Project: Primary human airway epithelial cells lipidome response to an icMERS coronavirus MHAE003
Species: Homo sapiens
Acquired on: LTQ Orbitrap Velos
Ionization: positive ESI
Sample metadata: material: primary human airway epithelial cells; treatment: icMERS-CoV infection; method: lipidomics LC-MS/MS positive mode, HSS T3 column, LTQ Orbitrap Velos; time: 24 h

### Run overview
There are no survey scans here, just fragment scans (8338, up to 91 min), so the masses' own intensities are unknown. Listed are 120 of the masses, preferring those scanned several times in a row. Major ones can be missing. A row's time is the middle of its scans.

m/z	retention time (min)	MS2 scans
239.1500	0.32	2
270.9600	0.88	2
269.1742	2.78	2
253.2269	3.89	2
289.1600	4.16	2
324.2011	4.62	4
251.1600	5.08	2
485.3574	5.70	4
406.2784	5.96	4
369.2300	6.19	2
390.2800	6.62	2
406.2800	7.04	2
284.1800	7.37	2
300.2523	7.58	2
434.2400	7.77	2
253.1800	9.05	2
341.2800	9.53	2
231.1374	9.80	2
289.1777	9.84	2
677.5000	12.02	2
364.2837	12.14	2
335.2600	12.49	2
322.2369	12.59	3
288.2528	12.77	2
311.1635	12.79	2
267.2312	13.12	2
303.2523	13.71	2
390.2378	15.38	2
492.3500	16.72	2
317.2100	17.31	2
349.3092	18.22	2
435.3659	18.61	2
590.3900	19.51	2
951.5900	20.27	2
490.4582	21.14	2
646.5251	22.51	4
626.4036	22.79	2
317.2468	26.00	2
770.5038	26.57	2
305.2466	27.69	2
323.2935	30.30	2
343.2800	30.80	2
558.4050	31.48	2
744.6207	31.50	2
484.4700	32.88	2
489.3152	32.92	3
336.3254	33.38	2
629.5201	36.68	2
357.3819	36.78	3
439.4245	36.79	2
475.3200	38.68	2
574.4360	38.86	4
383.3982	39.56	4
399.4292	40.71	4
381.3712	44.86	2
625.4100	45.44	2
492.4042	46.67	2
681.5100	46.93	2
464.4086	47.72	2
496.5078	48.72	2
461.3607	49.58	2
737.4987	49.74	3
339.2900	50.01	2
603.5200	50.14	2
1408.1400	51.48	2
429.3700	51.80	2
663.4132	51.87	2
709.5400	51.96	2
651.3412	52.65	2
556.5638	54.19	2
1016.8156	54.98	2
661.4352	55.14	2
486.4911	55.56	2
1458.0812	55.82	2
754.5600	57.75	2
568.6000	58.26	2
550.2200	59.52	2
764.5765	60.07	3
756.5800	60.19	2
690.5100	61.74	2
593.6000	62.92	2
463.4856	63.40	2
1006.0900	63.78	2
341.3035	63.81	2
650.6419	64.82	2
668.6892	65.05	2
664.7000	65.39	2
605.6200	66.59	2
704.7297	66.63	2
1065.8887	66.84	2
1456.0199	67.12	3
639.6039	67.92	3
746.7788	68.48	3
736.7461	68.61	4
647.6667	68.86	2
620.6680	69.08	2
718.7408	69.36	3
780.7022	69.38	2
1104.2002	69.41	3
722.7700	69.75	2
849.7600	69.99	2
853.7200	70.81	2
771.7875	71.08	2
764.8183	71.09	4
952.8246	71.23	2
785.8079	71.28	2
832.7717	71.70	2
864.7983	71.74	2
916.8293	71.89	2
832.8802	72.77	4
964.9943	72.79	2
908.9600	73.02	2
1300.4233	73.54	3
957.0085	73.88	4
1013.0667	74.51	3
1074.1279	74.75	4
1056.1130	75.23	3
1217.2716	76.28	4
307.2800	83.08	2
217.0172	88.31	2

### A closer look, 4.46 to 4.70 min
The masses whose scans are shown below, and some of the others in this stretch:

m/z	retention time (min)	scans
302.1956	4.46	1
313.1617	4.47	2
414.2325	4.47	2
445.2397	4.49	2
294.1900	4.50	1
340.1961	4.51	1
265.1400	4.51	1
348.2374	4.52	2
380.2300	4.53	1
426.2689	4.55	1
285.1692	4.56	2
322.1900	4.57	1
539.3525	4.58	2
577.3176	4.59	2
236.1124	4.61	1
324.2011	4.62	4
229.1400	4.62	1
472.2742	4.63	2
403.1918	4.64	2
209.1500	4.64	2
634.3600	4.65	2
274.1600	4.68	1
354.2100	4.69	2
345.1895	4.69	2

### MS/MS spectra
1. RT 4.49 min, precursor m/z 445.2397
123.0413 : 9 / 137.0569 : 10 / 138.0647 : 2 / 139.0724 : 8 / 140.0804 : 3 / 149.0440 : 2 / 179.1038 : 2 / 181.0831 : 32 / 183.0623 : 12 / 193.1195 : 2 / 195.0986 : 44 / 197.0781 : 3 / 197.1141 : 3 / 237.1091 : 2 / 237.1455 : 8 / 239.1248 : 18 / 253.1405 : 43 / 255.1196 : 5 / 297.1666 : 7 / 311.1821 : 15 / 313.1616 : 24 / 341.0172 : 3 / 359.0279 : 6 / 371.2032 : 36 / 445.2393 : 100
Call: Best ion formula, uncertain: C20H38NaO9+. (p = 0.69).
Peaks: 445.2393: precursor; 313.1616: C14H26NaO6+ (C6H12O3 lost); 311.1821: C15H28NaO5+ (C5H10O4 lost); 297.1666: C14H26NaO5+ (C6H12O4 lost); 255.1196: C11H20NaO5+ (C9H18O4 lost); 253.1405: C12H22NaO4+ (C8H16O5 lost); 239.1248: C11H20NaO4+; 237.1455: C12H22NaO3+; 237.1091: C11H18NaO4+; 197.1141: C9H18NaO3+; 197.0781: C8H14NaO4+; 195.0986: C9H16NaO3+; 193.1195: C10H18NaO2+; 183.0623: C7H12NaO4+; 181.0831: C8H14NaO3+; 179.1038: C9H16NaO2+; 149.0440: C5H9O5+; 139.0724: C6H12NaO2+; 137.0569: C6H10NaO2+; 123.0413: C5H8NaO2+

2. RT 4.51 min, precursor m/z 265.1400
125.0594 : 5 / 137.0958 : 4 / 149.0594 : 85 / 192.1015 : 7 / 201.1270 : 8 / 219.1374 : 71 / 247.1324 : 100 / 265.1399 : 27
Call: Best ion formula, uncertain: C10H21N2O6+. This spectrum alone may not be enough to confirm it.

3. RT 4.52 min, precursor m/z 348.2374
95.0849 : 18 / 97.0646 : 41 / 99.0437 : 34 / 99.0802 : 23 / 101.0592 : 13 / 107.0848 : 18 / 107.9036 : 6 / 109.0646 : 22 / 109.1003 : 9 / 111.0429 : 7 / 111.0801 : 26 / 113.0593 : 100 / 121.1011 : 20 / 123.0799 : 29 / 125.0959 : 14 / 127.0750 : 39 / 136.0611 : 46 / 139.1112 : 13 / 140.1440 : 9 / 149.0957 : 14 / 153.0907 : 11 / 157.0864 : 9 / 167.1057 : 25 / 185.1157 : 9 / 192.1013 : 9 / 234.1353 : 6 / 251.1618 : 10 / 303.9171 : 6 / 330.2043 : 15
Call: Best ion formula, uncertain: C17H34NO6+. (p = 0.78).
Peaks: 251.1618: C15H23O3+; 185.1157: C10H17O3+ (C7H17NO3 lost); 167.1057: C10H15O2+; 157.0864: C8H13O3+ (C9H21NO3 lost); 153.0907: C9H13O2+; 149.0957: C10H13O+; 140.1440: C9H18N+; 139.1112: C9H15O+; 136.0611: C4H10NO4+; 127.0750: C7H11O2+; 125.0959: C8H13O+; 123.0799: C8H11O+; 121.1011: C9H13+; 113.0593: C6H9O2+; 111.0801: C7H11O+; 111.0429: C6H7O2+; 109.1003: C8H13+; 109.0646: C7H9O+; 107.0848: C8H11+; 101.0592: C5H9O2+; 99.0802: C6H11O+; 99.0437: C5H7O2+; 97.0646: C6H9O+; 95.0849: C7H11+

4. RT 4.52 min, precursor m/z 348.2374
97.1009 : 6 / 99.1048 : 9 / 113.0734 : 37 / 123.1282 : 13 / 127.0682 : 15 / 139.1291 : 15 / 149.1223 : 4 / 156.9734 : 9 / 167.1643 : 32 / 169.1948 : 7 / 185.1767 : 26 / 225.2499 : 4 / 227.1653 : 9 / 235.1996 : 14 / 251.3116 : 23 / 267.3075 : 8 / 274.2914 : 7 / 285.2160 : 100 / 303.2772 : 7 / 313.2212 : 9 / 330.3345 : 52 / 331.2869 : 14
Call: Best ion formula, uncertain: C17H34NO6+. A better scan would help confirm this. Much of the strong signal is not assigned to this ion.

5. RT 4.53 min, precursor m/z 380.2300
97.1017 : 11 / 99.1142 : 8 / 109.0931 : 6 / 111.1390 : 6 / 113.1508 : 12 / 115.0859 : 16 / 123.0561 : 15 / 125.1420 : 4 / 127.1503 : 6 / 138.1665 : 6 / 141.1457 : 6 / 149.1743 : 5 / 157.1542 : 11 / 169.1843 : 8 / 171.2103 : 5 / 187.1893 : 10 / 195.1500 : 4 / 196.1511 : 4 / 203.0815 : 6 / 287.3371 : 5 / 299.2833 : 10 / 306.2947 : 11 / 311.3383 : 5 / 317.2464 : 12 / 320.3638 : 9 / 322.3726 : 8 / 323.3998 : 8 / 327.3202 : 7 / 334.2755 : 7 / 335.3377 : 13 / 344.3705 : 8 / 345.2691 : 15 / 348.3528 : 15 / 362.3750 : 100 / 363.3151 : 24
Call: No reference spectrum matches. Formula: undetermined. By mass alone: 171.2103 C12H27+, 115.0859 C5H11N2O+, 97.1017 C7H13+.

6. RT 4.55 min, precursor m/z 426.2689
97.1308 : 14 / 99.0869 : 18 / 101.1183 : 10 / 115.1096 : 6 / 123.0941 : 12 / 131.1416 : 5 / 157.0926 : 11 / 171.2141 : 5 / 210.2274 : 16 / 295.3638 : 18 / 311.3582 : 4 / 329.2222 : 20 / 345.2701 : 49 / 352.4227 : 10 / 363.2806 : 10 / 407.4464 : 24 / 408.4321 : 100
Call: Best ion formula, uncertain: C19H40NO9+. A better scan would help confirm this. Much of the strong signal is not assigned to this ion.

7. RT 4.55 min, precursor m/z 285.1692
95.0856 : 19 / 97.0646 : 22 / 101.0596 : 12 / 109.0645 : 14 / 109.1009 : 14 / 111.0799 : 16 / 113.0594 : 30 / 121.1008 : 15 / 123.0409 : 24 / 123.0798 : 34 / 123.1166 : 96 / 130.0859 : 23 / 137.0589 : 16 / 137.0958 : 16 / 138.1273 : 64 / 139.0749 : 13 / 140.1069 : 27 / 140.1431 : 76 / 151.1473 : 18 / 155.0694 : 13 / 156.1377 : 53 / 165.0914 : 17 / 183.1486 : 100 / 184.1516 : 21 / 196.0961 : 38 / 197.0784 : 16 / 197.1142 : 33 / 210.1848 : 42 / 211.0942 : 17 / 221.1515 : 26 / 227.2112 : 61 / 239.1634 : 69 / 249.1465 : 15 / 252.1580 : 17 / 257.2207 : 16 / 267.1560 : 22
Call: Best ion formula, uncertain: C15H25O5+. This ion alone may not settle the call.

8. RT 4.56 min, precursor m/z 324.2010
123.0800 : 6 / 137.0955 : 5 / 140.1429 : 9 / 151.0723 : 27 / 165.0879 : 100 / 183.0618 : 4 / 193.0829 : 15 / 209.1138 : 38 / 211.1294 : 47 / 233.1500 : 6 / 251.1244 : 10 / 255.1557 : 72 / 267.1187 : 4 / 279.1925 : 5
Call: Best ion formula, uncertain: C14H30NO7+. This spectrum alone may not be enough to confirm it. Much of the strong signal is not assigned to this ion.

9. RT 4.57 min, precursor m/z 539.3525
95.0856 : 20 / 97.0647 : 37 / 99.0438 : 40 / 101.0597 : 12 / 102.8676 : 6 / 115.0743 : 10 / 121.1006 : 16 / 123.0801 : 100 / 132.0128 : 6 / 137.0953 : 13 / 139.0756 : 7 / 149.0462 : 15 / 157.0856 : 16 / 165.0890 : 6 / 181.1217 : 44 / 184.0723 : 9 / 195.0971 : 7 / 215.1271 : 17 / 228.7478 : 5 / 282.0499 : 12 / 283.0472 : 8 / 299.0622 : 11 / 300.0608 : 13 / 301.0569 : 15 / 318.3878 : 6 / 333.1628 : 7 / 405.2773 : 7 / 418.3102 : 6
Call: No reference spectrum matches. Formula: undetermined. By mass alone: 121.1006 C9H13+, 95.0856 C7H11+.

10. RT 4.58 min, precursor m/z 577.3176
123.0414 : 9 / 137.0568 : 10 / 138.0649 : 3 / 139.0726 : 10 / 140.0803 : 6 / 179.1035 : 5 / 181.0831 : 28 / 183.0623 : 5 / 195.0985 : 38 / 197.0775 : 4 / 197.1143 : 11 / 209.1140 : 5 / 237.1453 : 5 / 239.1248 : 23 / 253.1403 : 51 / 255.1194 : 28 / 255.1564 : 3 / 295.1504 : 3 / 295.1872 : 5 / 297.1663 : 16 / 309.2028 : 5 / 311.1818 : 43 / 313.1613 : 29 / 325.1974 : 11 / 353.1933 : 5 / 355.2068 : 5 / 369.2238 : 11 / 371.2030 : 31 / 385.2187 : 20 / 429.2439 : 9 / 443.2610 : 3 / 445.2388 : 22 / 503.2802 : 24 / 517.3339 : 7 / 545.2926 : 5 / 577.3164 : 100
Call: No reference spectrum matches. Formula candidates: C26H50NaO12+ 0.13.

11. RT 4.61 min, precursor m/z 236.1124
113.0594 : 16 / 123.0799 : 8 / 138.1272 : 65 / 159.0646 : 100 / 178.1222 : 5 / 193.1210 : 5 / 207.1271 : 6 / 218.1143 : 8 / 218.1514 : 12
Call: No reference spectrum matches. Formula candidates: C9H18NO6+ 0.10.

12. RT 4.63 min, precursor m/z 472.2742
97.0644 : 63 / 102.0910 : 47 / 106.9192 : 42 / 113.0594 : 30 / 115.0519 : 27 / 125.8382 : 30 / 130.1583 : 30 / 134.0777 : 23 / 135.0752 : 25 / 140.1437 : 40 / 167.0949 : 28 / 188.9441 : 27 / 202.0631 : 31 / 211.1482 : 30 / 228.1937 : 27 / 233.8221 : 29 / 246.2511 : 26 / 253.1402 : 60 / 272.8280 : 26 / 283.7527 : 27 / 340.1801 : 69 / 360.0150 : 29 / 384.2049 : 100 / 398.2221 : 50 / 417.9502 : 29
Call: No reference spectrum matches. Formula: undetermined. By mass alone: 140.1437 C9H18N+, 130.1583 C8H20N+.

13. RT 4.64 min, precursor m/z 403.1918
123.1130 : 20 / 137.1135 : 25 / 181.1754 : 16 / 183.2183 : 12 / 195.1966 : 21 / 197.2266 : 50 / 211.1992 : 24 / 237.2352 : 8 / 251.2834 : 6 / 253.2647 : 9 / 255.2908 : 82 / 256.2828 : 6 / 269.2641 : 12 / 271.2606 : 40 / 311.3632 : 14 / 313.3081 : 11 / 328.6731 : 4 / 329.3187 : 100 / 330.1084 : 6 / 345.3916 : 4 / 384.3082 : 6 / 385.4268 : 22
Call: Best ion formula, uncertain: C17H32NaO9+. A better scan would help confirm this. Much of the strong signal is not assigned to this ion.

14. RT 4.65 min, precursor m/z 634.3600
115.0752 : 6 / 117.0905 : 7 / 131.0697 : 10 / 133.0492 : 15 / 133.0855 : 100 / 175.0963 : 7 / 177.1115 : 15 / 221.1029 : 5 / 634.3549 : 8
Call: Ion C27H56NO15+, likely [M+NH4]+ of C27H52O15; structure open. (p = 0.88).
Peaks: 221.1029: C9H17O6+; 177.1115: C8H17O4+; 175.0963: C8H15O4+; 133.0855: C6H13O3+; 133.0492: C5H9O4+; 131.0697: C6H11O3+; 117.0905: C6H13O2+; 115.0752: C6H11O2+
Chance of each structure for C27H52O15 [M+NH4]+: C=COCCOCCOCCOCCOCCOCCOCCOCCOCCOCCOCCOCCOC(=O)O (in silico) (0.09); CC(=O)OCCOCCOCCOCCOCCOCCOCCOCCOCCOCCOCCOCCC(=O)O (0.03); C=COC(=O)OCCOCCOCCOCCOCCOCCOCCOCCOCCOCCOCCOCCO (in silico) (0.03); other (0.85)

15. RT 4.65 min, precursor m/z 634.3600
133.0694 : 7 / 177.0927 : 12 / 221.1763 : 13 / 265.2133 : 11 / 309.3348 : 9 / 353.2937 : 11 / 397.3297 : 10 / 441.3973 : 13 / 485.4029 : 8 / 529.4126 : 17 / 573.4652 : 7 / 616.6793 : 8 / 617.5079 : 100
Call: Composition C27H56NO15+; not identified further. A better scan would help confirm this. Much of the strong signal is not assigned to this ion.

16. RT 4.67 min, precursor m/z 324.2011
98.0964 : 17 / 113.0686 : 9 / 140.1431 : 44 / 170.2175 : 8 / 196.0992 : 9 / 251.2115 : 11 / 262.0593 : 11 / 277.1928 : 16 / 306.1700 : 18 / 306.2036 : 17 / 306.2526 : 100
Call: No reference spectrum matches. Formula: undetermined. By mass alone: 140.1431 C9H18N+, 98.0964 C6H12N+.

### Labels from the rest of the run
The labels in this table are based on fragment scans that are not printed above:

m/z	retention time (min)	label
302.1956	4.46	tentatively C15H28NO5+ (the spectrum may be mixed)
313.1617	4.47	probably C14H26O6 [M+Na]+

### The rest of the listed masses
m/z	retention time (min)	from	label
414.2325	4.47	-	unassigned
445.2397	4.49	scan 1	tentatively C20H38NaO9+
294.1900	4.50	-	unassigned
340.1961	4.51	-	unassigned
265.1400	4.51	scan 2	tentatively C10H21N2O6+
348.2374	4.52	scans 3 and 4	tentatively C17H34NO6+
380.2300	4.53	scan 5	unassigned
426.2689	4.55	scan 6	tentatively C19H40NO9+ (the spectrum may be mixed)
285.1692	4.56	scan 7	tentatively C15H25O5+
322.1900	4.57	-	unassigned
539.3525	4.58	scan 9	unassigned
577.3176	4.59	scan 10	unassigned
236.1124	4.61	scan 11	unassigned
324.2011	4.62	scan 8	tentatively C14H30NO7+ (the spectrum may be mixed)
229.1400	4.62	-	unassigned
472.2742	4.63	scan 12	unassigned
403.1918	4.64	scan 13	tentatively C17H32NaO9+ (the spectrum may be mixed)
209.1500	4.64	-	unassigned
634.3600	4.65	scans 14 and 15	probably C27H52O15 [M+NH4]+
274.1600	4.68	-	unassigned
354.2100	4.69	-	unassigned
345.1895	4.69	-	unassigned